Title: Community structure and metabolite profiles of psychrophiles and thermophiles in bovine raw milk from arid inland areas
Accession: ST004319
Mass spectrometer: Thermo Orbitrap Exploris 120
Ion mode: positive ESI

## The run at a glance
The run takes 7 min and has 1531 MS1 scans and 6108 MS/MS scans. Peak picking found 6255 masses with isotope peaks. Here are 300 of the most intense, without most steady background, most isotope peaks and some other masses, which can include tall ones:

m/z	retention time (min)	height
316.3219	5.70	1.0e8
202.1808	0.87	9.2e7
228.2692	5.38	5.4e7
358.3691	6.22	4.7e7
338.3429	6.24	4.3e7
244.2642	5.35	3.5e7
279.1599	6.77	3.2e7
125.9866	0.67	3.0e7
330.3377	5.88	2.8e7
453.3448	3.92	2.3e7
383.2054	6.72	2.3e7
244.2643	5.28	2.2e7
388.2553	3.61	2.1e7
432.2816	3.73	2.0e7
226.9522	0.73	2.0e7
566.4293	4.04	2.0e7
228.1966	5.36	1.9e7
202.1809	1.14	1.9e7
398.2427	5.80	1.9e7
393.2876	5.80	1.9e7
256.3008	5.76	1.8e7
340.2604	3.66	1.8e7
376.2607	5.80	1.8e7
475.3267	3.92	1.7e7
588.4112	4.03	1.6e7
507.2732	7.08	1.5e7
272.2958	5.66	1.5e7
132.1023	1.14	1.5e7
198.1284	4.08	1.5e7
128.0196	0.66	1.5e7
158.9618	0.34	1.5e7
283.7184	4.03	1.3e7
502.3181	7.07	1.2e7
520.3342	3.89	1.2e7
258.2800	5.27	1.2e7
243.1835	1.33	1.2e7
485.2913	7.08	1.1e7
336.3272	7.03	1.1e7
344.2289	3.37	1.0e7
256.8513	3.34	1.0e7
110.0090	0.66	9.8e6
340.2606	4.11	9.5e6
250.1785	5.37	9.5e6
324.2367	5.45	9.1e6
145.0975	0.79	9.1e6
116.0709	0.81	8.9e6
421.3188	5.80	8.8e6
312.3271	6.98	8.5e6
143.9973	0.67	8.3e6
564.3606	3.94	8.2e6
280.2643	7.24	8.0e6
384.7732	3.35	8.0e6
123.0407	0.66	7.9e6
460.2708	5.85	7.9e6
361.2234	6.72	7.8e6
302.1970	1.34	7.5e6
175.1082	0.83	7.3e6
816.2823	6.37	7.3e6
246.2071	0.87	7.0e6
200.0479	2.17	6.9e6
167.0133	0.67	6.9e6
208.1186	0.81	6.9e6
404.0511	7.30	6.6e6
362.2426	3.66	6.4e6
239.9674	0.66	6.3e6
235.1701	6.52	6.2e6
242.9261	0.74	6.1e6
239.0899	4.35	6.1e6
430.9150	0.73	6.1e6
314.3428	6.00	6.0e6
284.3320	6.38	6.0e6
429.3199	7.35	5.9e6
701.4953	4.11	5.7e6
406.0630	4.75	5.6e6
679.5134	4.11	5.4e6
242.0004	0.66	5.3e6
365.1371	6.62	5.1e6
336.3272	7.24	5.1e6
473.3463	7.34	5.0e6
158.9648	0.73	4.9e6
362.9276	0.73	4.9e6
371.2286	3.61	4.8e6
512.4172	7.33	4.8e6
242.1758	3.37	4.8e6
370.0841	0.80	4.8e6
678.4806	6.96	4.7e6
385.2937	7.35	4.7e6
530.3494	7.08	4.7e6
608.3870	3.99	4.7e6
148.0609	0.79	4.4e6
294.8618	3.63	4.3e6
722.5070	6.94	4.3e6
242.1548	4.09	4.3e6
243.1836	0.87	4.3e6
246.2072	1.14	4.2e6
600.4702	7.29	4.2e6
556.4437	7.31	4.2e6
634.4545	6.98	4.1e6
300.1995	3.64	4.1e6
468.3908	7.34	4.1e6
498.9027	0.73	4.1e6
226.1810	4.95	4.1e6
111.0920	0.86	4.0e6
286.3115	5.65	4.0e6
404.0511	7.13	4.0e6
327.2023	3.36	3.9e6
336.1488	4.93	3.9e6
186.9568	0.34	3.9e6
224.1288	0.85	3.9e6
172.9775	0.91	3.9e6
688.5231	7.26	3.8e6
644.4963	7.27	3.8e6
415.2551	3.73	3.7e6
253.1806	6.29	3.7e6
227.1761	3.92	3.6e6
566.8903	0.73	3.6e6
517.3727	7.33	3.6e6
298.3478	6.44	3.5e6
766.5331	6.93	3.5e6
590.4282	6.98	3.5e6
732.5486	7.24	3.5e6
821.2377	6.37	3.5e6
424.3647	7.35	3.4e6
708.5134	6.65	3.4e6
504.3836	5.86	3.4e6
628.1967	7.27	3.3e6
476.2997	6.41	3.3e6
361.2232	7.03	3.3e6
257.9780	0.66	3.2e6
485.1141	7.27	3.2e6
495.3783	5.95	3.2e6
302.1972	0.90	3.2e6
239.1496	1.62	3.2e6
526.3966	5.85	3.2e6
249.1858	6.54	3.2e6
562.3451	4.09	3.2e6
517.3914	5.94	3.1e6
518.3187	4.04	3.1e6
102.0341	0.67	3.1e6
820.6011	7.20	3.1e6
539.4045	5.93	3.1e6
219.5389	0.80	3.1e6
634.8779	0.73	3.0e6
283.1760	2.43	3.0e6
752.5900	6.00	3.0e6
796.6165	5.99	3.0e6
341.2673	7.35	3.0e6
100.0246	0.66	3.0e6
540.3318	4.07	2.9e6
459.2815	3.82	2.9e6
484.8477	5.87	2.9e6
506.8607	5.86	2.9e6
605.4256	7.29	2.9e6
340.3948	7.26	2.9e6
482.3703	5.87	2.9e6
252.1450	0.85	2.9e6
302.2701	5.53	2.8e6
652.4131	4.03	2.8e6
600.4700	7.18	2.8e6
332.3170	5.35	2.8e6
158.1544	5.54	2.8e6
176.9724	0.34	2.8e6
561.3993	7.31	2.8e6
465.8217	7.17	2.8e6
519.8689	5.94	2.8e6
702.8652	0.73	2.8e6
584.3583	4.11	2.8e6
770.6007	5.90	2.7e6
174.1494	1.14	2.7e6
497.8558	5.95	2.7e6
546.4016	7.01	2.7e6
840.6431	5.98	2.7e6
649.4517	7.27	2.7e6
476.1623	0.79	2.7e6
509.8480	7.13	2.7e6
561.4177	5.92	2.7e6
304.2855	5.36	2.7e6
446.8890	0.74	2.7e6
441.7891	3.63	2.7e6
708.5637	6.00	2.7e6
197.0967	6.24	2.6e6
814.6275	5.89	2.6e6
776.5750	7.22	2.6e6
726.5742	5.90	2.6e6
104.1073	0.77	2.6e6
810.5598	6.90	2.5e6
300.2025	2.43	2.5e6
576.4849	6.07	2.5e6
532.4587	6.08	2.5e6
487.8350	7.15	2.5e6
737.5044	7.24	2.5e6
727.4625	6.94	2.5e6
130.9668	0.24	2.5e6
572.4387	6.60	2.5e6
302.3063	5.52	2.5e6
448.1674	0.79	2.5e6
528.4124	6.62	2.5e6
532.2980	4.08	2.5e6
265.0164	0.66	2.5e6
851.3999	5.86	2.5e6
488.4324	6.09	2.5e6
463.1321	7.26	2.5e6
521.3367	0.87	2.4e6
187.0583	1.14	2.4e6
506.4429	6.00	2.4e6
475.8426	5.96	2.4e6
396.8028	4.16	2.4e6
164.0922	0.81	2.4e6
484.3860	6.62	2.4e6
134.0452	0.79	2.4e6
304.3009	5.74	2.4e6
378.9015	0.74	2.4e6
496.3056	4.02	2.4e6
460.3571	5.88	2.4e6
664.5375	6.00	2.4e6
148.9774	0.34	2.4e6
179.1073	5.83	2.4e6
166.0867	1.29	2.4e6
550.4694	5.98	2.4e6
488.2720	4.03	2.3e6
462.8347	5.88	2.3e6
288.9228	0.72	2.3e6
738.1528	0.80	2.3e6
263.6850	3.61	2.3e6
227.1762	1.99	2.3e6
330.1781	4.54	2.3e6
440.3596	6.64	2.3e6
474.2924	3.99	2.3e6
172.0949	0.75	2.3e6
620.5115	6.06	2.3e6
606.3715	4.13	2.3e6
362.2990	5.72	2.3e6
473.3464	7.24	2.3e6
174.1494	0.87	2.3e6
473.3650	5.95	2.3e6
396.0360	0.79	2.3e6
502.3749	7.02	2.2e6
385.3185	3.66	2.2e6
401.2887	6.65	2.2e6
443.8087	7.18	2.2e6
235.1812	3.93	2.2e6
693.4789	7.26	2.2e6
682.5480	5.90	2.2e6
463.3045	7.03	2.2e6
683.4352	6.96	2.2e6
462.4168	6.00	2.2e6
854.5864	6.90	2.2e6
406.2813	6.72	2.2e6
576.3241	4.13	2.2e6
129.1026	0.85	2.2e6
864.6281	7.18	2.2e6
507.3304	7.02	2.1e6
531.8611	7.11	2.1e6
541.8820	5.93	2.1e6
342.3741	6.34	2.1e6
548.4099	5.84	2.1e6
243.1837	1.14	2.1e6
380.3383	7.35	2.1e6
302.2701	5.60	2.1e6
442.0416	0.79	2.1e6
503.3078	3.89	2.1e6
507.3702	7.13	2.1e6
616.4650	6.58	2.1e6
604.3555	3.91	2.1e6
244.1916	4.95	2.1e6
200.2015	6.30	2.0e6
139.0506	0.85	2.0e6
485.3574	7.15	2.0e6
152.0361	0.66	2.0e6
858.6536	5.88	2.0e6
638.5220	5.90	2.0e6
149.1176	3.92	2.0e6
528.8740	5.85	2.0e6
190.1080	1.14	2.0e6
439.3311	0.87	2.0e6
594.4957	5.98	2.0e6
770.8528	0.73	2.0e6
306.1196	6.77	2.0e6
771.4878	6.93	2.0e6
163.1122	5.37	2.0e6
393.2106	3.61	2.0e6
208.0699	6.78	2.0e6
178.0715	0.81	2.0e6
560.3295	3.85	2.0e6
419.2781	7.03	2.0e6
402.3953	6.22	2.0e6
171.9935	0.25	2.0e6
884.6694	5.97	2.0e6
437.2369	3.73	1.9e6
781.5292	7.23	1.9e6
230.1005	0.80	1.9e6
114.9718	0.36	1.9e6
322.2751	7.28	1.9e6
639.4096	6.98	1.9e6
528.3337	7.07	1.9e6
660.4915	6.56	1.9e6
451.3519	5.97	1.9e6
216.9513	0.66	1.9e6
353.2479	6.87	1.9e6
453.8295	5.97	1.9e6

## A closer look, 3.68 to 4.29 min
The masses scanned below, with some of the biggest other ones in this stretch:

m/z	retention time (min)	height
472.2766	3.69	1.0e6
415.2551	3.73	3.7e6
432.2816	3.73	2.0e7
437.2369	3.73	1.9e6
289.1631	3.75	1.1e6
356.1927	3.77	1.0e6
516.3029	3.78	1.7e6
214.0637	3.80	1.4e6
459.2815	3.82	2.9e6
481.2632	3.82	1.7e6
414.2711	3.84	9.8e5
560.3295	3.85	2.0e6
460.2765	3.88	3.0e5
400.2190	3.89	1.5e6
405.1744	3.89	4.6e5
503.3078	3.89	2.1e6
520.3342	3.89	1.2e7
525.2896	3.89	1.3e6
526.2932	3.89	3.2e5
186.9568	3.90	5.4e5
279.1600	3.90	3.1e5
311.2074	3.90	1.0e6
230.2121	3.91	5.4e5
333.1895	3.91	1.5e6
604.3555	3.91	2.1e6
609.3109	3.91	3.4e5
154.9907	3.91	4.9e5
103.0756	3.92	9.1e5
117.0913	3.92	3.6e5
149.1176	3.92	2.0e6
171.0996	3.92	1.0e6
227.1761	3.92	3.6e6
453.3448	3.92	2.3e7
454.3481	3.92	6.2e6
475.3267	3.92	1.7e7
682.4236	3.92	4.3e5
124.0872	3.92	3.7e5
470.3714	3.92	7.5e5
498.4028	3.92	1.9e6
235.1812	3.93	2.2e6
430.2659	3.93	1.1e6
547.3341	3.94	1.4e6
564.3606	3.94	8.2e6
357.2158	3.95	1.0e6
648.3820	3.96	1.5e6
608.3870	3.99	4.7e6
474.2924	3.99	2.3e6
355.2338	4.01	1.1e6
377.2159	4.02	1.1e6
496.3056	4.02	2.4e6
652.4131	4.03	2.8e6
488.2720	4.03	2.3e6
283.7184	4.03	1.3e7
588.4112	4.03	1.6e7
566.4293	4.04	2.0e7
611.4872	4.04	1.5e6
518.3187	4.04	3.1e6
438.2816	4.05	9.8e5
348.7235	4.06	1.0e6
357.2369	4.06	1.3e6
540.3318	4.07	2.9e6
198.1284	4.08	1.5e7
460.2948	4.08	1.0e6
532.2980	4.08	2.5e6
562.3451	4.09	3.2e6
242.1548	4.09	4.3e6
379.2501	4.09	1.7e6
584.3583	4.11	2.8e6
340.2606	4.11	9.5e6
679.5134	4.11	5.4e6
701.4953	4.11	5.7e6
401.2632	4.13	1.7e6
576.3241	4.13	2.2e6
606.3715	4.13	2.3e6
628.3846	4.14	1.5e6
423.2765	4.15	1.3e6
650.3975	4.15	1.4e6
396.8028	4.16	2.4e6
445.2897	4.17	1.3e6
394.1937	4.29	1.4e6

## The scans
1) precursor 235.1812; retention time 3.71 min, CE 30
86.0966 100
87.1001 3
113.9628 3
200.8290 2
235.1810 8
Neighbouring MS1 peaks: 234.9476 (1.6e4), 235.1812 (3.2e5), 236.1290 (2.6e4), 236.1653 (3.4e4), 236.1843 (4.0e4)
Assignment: Likely formula C14H22N2O ([M+H]+, ion C14H23N2O+).
Peaks:
  86.0966 C5H12N+
  235.1810 C14H23N2O+ (precursor)

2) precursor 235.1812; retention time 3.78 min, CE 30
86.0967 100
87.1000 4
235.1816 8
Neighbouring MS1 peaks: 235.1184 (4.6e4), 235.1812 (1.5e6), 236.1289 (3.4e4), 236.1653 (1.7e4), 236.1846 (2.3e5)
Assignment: Likely formula C14H22N2O ([M+H]+, ion C14H23N2O+).
Peaks:
  86.0967 C5H12N+
  235.1816 C14H23N2O+ (precursor)

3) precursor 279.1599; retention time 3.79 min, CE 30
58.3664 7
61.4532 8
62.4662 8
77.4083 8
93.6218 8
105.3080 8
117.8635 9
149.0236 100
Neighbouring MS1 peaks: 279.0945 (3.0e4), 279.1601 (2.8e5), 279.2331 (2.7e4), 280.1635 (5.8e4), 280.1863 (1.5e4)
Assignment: Likely formula C16H22O4 ([M+H]+, ion C16H23O4+). This scan alone may not settle the call.
Peaks:
  149.0236 C8H5O3+
Ranked candidates for C16H22O4 [M+H]+:
  Dibutyl phthalate, CCCCOC(=O)c1ccccc1C(=O)OCCCC, p=0.33
  Diisobutyl phthalate, CC(C)COC(=O)c1ccccc1C(=O)OCC(C)C, p=0.04
  not listed, p=0.63

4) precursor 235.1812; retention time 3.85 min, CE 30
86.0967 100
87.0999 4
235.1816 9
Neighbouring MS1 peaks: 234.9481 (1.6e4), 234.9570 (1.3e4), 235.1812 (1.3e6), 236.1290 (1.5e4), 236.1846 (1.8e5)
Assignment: Likely formula C14H22N2O ([M+H]+, ion C14H23N2O+).
Peaks:
  86.0967 C5H12N+
  235.1816 C14H23N2O+ (precursor)

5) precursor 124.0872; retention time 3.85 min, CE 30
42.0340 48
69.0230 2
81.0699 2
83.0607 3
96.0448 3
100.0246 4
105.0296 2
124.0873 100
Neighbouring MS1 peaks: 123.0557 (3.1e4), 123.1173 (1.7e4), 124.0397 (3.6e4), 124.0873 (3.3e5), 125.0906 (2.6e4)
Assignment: Likely formula C6H9N3 ([M+H]+, ion C6H10N3+).
Peaks:
  42.0340 C2H4N+ (loss of C4H6N2)
  83.0607 C4H7N2+ (loss of C2H3N)
  124.0873 C6H10N3+ (precursor)
Ranked candidates for C6H9N3 [M+H]+:
  2,4,6-trimethyl-1,3,5-triazine, Cc1nc(C)nc(C)n1, p=0.43
  3,3'-Iminobispropanenitrile, N#CCCNCCC#N, p=0.10
  2,5-dimethylpyrimidin-4-amine, Cc1ncc(C)c(N)n1, p=0.03
  not listed, p=0.44

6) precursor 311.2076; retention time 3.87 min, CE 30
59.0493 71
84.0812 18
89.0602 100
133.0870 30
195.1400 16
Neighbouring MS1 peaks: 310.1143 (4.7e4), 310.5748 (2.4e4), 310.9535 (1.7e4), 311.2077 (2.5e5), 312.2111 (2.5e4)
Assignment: Small ions: 89.0602 C4H9O2+, 84.0812 C5H10N+, 59.0493 C3H7O+. No confident formula. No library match.

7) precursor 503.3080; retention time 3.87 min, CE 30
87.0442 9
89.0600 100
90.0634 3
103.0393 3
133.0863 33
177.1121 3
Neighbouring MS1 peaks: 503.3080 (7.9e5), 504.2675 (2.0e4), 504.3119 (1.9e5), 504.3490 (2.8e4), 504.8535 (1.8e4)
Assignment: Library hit: undecaethylene glycol; C22H46O12; [M+H]+; C(COCCOCCOCCOCCOCCOCCOCCOCCO)OCCOCCO. Regioisomers cannot be ruled out by MS2.
Peaks:
  87.0442 C4H7O2+
  89.0600 C4H9O2+ (*CCOCCO)
  133.0863 C6H13O3+ (*CCOCCOCCO)
  177.1121 C8H17O4+ (*CCOCCOCCOCCO)

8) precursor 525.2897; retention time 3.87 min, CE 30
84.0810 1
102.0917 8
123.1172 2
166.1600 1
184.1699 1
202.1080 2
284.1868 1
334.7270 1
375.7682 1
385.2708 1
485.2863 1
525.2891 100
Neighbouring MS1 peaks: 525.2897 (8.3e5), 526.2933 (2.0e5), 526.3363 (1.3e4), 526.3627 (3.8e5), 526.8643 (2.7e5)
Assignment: Appears at about the same time as scan 7, and the two masses fit one molecule, C22H46O12, as [M+H]+ there and [M+Na]+ here. From this scan alone: Small ions: 166.1600 C11H20N+, 123.1172 C9H15+, 102.0917 C5H12NO+, 84.0810 C5H10N+. Tentative formulas, best first: C23H42N4NaO8+ 0.08. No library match.

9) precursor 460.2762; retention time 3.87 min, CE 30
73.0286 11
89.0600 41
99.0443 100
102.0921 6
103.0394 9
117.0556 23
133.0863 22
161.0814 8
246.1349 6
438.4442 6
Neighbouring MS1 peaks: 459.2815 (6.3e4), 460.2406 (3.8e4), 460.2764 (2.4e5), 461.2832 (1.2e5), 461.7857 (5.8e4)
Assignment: Small ions: 161.0814 C7H13O4+, 133.0863 C6H13O3+, 103.0394 C4H7O3+, 102.0921 C5H12NO+, 99.0443 C5H7O2+, 89.0600 C4H9O2+, 73.0286 C3H5O2+. No confident formula. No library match.

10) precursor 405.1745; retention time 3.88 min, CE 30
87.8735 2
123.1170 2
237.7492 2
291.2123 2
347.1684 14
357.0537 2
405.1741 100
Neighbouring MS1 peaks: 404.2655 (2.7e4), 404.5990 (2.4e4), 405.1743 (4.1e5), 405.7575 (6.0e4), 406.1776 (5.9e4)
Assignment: Small ions: 123.1170 C9H15+. Tentative formulas, best first: C16H30NaO10+ 0.26. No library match.

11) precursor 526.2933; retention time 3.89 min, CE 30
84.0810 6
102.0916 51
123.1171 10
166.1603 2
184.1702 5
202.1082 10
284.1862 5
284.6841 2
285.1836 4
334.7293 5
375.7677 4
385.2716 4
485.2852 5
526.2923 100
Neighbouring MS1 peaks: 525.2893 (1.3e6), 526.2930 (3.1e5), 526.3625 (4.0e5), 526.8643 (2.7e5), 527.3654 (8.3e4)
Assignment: Small ions: 123.1171 C9H15+, 102.0916 C5H12NO+, 84.0810 C5H10N+. No confident formula. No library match. The spectrum may be mixed.

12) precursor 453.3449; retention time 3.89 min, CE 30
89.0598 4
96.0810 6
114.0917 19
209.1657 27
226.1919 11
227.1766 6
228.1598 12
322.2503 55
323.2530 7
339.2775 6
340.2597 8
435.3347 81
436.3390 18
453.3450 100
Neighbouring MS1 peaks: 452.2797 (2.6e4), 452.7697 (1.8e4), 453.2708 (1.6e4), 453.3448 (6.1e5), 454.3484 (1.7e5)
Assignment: Composition C24H45N4O4+; not identified further.
Peaks:
  96.0810 C6H10N+
  114.0917 C6H12NO+
  209.1657 C12H21N2O+
  226.1919 C12H24N3O+
  227.1766 C12H23N2O2+
  228.1598 C12H22NO3+
  322.2503 C18H32N3O2+
  340.2597 C18H34N3O3+
  435.3347 C24H43N4O3+ (loss of H2O)
  453.3450 C24H45N4O4+ (precursor)

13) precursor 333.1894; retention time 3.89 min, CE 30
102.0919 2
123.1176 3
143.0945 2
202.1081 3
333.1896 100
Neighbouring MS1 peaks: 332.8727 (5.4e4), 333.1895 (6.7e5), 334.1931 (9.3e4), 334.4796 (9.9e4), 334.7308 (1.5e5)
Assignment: Ion formula probably C14H30NaO7+. This ion alone may not settle the call.

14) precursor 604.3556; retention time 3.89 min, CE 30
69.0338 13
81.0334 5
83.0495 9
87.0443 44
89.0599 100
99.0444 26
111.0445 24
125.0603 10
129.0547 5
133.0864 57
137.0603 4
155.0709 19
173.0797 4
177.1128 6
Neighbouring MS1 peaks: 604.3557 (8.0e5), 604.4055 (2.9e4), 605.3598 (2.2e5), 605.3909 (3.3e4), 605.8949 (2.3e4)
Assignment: Likely formula C26H50O14 ([M+NH4]+, ion C26H54NO14+).
Peaks:
  69.0338 C4H5O+
  81.0334 C5H5O+
  83.0495 C5H7O+
  87.0443 C4H7O2+
  89.0599 C4H9O2+
  99.0444 C5H7O2+
  111.0445 C6H7O2+
  125.0603 C7H9O2+
  129.0547 C6H9O3+
  133.0864 C6H13O3+
  155.0709 C8H11O3+
  177.1128 C8H17O4+

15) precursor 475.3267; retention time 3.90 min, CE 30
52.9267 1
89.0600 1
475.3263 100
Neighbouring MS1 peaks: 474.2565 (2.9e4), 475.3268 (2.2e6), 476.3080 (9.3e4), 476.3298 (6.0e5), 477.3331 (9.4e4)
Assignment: Composition C24H44N4NaO4+; not identified further. This ion alone may not settle the call.

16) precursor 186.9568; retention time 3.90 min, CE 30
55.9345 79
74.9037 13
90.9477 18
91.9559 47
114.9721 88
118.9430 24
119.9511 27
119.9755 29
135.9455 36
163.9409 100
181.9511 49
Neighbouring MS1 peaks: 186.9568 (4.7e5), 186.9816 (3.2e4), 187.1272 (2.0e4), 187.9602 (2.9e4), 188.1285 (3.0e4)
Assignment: Likely inorganic or metal-containing ion.

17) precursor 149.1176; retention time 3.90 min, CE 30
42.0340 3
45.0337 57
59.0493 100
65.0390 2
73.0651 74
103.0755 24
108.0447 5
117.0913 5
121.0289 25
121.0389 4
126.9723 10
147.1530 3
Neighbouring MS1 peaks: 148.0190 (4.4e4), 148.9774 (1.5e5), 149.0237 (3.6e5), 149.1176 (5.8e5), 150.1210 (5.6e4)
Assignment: Likely formula C7H16O3 ([M+H]+, ion C7H17O3+). Likely class: Organooxygen compounds.
Peaks:
  45.0337 C2H5O+
  59.0493 C3H7O+ (loss of C4H10O2)
  73.0651 C4H9O+ (loss of C3H8O2)
  103.0755 C5H11O2+ (loss of C2H6O)
  117.0913 C6H13O2+ (loss of CH4O)
Ranked candidates for C7H16O3 [M+H]+:
  1-ethoxy-2-(2-methoxyethoxy)ethane, CCOCCOCCOC, p=0.46
  not listed, p=0.54

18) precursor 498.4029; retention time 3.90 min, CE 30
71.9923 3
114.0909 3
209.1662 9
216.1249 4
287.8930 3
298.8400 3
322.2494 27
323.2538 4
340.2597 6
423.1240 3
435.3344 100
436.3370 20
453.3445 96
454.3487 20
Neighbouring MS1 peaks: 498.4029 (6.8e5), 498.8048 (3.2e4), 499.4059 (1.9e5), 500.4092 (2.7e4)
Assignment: Neutral losses: C2H7N to 453.3445. No confident formula. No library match.

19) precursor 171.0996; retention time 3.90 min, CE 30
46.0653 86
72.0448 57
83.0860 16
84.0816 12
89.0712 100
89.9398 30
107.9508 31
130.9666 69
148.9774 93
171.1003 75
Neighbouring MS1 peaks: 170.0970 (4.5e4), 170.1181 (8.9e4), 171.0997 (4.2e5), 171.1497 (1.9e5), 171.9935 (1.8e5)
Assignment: Elutes with scan 17, and the two masses fit one molecule, C7H16O3, as [M+H]+ there and [M+Na]+ here. From this scan alone: Small ions: 46.0653 C2H8N+. No confident formula. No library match.

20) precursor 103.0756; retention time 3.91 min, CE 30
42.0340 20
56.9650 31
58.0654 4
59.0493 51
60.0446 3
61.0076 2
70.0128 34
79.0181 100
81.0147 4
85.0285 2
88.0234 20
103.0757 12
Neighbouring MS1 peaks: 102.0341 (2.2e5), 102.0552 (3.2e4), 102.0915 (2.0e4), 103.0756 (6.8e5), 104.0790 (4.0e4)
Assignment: Ion formula probably C5H11O2+. Possibly formed in the source. Much of the strong signal is not assigned to this ion.

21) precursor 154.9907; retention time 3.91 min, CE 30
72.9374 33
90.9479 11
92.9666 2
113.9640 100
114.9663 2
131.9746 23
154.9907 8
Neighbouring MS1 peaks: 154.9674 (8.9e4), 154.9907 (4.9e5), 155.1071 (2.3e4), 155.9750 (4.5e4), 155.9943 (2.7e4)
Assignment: Likely inorganic or metal-containing ion.

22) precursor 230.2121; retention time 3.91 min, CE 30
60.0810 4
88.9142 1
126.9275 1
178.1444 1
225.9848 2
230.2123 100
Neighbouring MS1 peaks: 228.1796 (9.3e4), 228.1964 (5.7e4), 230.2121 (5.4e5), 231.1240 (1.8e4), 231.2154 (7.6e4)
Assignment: Likely formula C13H27NO2 ([M+H]+, ion C13H28NO2+).

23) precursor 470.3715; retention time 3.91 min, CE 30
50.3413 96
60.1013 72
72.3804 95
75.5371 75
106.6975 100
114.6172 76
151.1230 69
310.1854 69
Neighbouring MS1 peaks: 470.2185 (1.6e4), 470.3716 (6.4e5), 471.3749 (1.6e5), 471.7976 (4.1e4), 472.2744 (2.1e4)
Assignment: Elutes with scan 15, and the two masses fit one molecule, C24H44N4O4, as [M+Na]+ there and [M+NH4]+ here. The ion is then C24H48N5O4+.

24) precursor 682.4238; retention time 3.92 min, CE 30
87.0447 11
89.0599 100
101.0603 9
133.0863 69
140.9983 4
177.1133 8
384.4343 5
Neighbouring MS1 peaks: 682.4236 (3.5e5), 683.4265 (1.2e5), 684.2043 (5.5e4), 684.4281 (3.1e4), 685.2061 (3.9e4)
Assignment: Likely formula C29H60O16 ([M+NH4]+, ion C29H64NO16+).
Peaks:
  87.0447 C4H7O2+
  89.0599 C4H9O2+
  101.0603 C5H9O2+
  133.0863 C6H13O3+
  177.1133 C8H17O4+
Ranked candidates for C29H60O16 [M+NH4]+:
  OCCOCCOCCOCCOCCOCCOCCOCC(O)COCCOCCOCCOCCOCCOCCO (in silico), p=0.09
  COC(O)COCCOCCOCCOCCOCCOCCOCCOCCOCCOCCOCCOCCOCCO, p=0.05
  OCCOCCOCCOCCOCCOCCOCC(O)CC(O)COCCOCCOCCOCCOCCOCCO (in silico), p=0.03
  not listed, p=0.83

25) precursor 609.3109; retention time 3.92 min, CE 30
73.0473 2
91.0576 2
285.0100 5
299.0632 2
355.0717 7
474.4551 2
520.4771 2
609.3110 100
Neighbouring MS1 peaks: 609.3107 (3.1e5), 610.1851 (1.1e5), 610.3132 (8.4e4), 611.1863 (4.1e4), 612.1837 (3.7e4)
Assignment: Appears at about the same time as scan 14, and together they fit one molecule, C26H50O14, as [M+NH4]+ there and [M+Na]+ here. So this ion is probably C26H50NaO14+.

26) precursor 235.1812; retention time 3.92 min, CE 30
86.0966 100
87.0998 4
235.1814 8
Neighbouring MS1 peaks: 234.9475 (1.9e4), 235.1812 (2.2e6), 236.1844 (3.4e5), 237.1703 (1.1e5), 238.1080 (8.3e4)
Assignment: Likely formula C14H22N2O ([M+H]+, ion C14H23N2O+).
Peaks:
  86.0966 C5H12N+
  235.1814 C14H23N2O+ (precursor)

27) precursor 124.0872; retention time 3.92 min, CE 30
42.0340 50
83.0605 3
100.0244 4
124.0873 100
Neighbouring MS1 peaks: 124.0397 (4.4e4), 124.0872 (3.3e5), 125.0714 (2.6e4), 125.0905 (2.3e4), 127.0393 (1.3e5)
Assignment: Composition C6H10N3+; not identified further.
Peaks:
  42.0340 C2H4N+ (loss of C4H6N2)
  83.0605 C4H7N2+ (loss of C2H3N)
  124.0873 C6H10N3+ (precursor)

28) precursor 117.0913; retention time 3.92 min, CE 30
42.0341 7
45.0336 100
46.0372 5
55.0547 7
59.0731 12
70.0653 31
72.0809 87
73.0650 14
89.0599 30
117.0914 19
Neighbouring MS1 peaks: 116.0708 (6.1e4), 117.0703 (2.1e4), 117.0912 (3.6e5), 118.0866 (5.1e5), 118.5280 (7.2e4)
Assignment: Neutral losses: C2H4 to 89.0599. Small ions: 89.0599 C4H9O2+, 73.0650 C4H9O+, 72.0809 C4H10N+, 70.0653 C4H8N+, 55.0547 C4H7+, 45.0336 C2H5O+, 42.0341 C2H4N+. No confident formula. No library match.

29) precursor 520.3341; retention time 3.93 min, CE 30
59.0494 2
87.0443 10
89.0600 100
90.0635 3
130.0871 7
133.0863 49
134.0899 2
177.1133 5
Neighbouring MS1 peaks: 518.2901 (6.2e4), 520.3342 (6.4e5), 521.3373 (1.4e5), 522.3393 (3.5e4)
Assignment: Appears at about the same time as scan 7, and together they fit one molecule, C22H46O12, as [M+H]+ there and [M+NH4]+ here. The ion is then C22H50NO12+.
Peaks:
  87.0443 C4H7O2+
  89.0600 C4H9O2+
  133.0863 C6H13O3+
  177.1133 C8H17O4+

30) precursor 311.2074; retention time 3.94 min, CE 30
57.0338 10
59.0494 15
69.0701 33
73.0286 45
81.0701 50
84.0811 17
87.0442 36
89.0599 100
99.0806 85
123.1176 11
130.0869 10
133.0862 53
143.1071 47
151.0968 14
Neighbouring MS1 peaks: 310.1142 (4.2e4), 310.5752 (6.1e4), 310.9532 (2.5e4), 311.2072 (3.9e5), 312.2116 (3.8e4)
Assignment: Level 4: C14H30O7 | [M+H]+.
Peaks:
  57.0338 C3H5O+
  59.0494 C3H7O+
  69.0701 C5H9+
  73.0286 C3H5O2+
  81.0701 C6H9+
  87.0442 C4H7O2+
  89.0599 C4H9O2+
  99.0806 C6H11O+
  123.1176 C9H15+
  133.0862 C6H13O3+
  143.1071 C8H15O2+
  151.0968 C6H15O4+

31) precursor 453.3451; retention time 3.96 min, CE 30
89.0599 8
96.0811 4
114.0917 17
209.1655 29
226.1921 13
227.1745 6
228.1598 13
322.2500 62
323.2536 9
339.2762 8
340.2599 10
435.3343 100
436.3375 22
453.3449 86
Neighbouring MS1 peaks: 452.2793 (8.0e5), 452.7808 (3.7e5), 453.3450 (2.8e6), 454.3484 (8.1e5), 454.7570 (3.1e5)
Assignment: Appears at about the same time as scan 15, and together they fit one molecule, C24H44N4O4, as [M+Na]+ there and [M+H]+ here. So this ion is probably C24H45N4O4+.
Peaks:
  96.0811 C6H10N+
  114.0917 C6H12NO+
  209.1655 C12H21N2O+
  226.1921 C12H24N3O+
  228.1598 C12H22NO3+
  322.2500 C18H32N3O2+
  339.2762 C18H35N4O2+
  340.2599 C18H34N3O3+
  435.3343 C24H43N4O3+ (loss of H2O)
  453.3449 C24H45N4O4+ (precursor)

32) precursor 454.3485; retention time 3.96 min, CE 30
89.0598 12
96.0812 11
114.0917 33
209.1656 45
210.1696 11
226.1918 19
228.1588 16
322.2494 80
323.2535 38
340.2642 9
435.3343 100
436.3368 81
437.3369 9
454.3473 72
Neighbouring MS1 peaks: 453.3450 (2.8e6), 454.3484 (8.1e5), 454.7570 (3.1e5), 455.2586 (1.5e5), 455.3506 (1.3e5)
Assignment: Tentatively O=C1CCCCCNC(=O)CCCCCNC(=O)CCCCCNC(=O)CCCCCN1 (C24H44N4O4, [M+H]+). What was isolated is the M+1 isotope of that ion.

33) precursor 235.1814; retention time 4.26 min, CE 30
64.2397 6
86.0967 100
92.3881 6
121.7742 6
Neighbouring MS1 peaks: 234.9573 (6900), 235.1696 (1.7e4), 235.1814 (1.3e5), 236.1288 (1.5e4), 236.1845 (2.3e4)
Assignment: Likely formula C14H22N2O ([M+H]+, ion C14H23N2O+). This scan alone may not settle the call.
Peaks:
  86.0967 C5H12N+

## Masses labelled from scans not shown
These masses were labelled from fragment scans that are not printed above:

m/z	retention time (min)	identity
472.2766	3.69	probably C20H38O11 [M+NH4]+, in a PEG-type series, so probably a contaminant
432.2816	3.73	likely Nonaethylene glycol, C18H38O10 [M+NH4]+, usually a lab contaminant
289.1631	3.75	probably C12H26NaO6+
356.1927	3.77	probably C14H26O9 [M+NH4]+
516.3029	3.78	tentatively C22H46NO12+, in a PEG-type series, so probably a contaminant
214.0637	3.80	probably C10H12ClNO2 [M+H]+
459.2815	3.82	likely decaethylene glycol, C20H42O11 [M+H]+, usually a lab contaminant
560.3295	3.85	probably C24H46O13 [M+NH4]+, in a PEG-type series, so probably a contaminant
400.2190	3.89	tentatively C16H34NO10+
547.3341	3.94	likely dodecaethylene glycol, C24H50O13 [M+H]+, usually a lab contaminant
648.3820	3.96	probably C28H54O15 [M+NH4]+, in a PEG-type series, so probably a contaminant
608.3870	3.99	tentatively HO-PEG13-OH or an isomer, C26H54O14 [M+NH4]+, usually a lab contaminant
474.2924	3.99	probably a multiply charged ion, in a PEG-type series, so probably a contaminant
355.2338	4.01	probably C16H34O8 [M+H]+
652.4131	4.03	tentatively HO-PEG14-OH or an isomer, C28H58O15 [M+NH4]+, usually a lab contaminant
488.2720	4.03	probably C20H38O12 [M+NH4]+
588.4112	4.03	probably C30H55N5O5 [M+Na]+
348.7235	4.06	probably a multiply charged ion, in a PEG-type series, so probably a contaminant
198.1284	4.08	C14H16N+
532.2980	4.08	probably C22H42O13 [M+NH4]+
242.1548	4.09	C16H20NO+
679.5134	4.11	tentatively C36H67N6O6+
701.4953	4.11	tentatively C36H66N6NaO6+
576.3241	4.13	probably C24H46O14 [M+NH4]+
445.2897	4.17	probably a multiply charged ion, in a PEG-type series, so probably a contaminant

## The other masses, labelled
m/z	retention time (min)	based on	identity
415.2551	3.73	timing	probably [M+H]+ of the molecule that gives 432.2816 (likely Nonaethylene glycol), usually a lab contaminant
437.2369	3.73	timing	probably [M+Na]+ of the molecule that gives 432.2816 (likely Nonaethylene glycol), usually a lab contaminant
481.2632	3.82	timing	probably [M+Na]+ of the molecule that gives 459.2815 (likely decaethylene glycol), usually a lab contaminant
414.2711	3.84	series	likely a PEG-type polymer or detergent, in a series 44.026 Da apart in neutral mass
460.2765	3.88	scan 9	unknown
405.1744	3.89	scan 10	unknown
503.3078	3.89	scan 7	putatively undecaethylene glycol, C22H46O12 [M+H]+, usually a lab contaminant
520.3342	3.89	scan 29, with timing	probably [M+NH4]+ of the molecule that gives 503.3078 (putatively undecaethylene glycol), usually a lab contaminant
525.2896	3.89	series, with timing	probably [M+Na]+ of the molecule that gives 503.3078 (putatively undecaethylene glycol), usually a lab contaminant
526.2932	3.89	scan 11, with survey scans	probably an isotope peak of 525.2896
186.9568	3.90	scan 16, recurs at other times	probably an inorganic or metal-containing ion (perhaps background, or a peak's tail)
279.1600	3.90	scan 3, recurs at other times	probably C16H22O4 [M+H]+ (perhaps background, or a peak's tail)
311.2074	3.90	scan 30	probably C14H30O7 [M+H]+
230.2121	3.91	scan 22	probably C13H27NO2 [M+H]+
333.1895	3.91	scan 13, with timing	probably [M+Na]+ of the molecule that gives 311.2074 (C14H30O7)
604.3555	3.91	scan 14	probably C26H50O14 [M+NH4]+, in a PEG-type series, so probably a contaminant
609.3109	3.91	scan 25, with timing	probably [M+Na]+ of the molecule that gives 604.3555 (C26H50O14), in a PEG-type series, so probably a contaminant
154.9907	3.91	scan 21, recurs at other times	probably an inorganic or metal-containing ion (perhaps background, or a peak's tail)
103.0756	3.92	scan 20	tentatively C5H11O2+ (the spectrum may be mixed)
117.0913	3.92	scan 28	unknown
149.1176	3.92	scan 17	probably C7H16O3 [M+H]+
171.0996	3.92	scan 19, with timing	probably [M+Na]+ of the molecule that gives 149.1176 (C7H16O3)
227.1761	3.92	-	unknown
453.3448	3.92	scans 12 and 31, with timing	probably [M+H]+ of the molecule that gives 475.3267 (C24H44N4O4)
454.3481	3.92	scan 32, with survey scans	probably an isotope peak of 453.3448
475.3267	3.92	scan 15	probably C24H44N4NaO4+, which with 453.3448 and 470.3714 fits [M+Na]+ of C24H44N4O4
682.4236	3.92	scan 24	probably C29H60O16 [M+NH4]+
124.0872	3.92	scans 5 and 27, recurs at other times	probably C6H9N3 [M+H]+ (perhaps background, or a peak's tail)
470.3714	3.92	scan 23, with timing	probably [M+NH4]+ of the molecule that gives 475.3267 (C24H44N4O4)
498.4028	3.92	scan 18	unknown
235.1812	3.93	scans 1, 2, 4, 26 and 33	probably C14H22N2O [M+H]+
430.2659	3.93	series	likely a PEG-type polymer or detergent, in a series 44.026 Da apart in neutral mass
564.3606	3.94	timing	probably [M+NH4]+ of the molecule that gives 547.3341 (likely dodecaethylene glycol), usually a lab contaminant
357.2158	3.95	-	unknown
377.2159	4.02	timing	probably [M+Na]+ of the molecule that gives 355.2338 (C16H34O8)
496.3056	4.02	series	likely a PEG-type polymer or detergent, in a series 44.026 Da apart in neutral mass
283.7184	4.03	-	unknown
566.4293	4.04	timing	probably [M+H]+ of the molecule that gives 588.4112 (C30H55N5O5)
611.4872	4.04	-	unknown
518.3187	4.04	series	likely a PEG-type polymer or detergent, in a series 44.026 Da apart in neutral mass
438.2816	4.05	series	likely a PEG-type polymer or detergent, in a series 44.026 Da apart in neutral mass
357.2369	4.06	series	likely a PEG-type polymer or detergent, in a series 44.026 Da apart in neutral mass
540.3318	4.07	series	likely a PEG-type polymer or detergent, in a series 44.026 Da apart in neutral mass
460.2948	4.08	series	likely a PEG-type polymer or detergent, in a series 44.026 Da apart in neutral mass
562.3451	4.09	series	likely a PEG-type polymer or detergent, in a series 44.026 Da apart in neutral mass
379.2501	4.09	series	likely a PEG-type polymer or detergent, in a series 44.026 Da apart in neutral mass
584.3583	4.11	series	likely a PEG-type polymer or detergent, in a series 44.026 Da apart in neutral mass
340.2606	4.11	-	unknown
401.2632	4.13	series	likely a PEG-type polymer or detergent, in a series 44.026 Da apart in neutral mass
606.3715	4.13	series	likely a PEG-type polymer or detergent, in a series 44.026 Da apart in neutral mass
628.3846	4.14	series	likely a PEG-type polymer or detergent, in a series 44.026 Da apart in neutral mass
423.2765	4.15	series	likely a PEG-type polymer or detergent, in a series 44.026 Da apart in neutral mass
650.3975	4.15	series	likely a PEG-type polymer or detergent, in a series 44.026 Da apart in neutral mass
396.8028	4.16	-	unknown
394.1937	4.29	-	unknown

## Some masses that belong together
- At 3.73 min, 3 masses probably come from one molecule, likely Nonaethylene glycol (C18H38O10), usually a lab contaminant: 432.2816 [M+NH4]+, 415.2551 [M+H]+ and 437.2369 [M+Na]+.
- At 3.82 min, 2 masses probably come from one molecule, likely decaethylene glycol (C20H42O11), usually a lab contaminant: 459.2815 [M+H]+ and 481.2632 [M+Na]+.
- At 3.89 min, 3 masses probably come from one molecule, putatively undecaethylene glycol (C22H46O12), usually a lab contaminant: 503.3078 [M+H]+, 525.2896 [M+Na]+ and 520.3342 [M+NH4]+.
- At 3.90 min, 2 masses probably come from one molecule, C14H30O7: 311.2074 [M+H]+ and 333.1895 [M+Na]+.
- At 3.91 min, 2 masses probably come from one molecule, C26H50O14, in a PEG-type series, so probably a contaminant: 604.3555 [M+NH4]+ and 609.3109 [M+Na]+.
- At 3.92 min, 2 masses probably come from one molecule, C7H16O3: 149.1176 [M+H]+ and 171.0996 [M+Na]+.
- At 3.92 min, 3 masses probably come from one molecule, C24H44N4O4: 475.3267 [M+Na]+, 453.3448 [M+H]+ and 470.3714 [M+NH4]+.
- At 3.94 min, 2 masses probably come from one molecule, likely dodecaethylene glycol (C24H50O13), usually a lab contaminant: 547.3341 [M+H]+ and 564.3606 [M+NH4]+.
- At 4.01 min, 2 masses probably come from one molecule, C16H34O8: 355.2338 [M+H]+ and 377.2159 [M+Na]+.
- At 4.03 min, 2 masses probably come from one molecule, C30H55N5O5: 588.4112 [M+Na]+ and 566.4293 [M+H]+.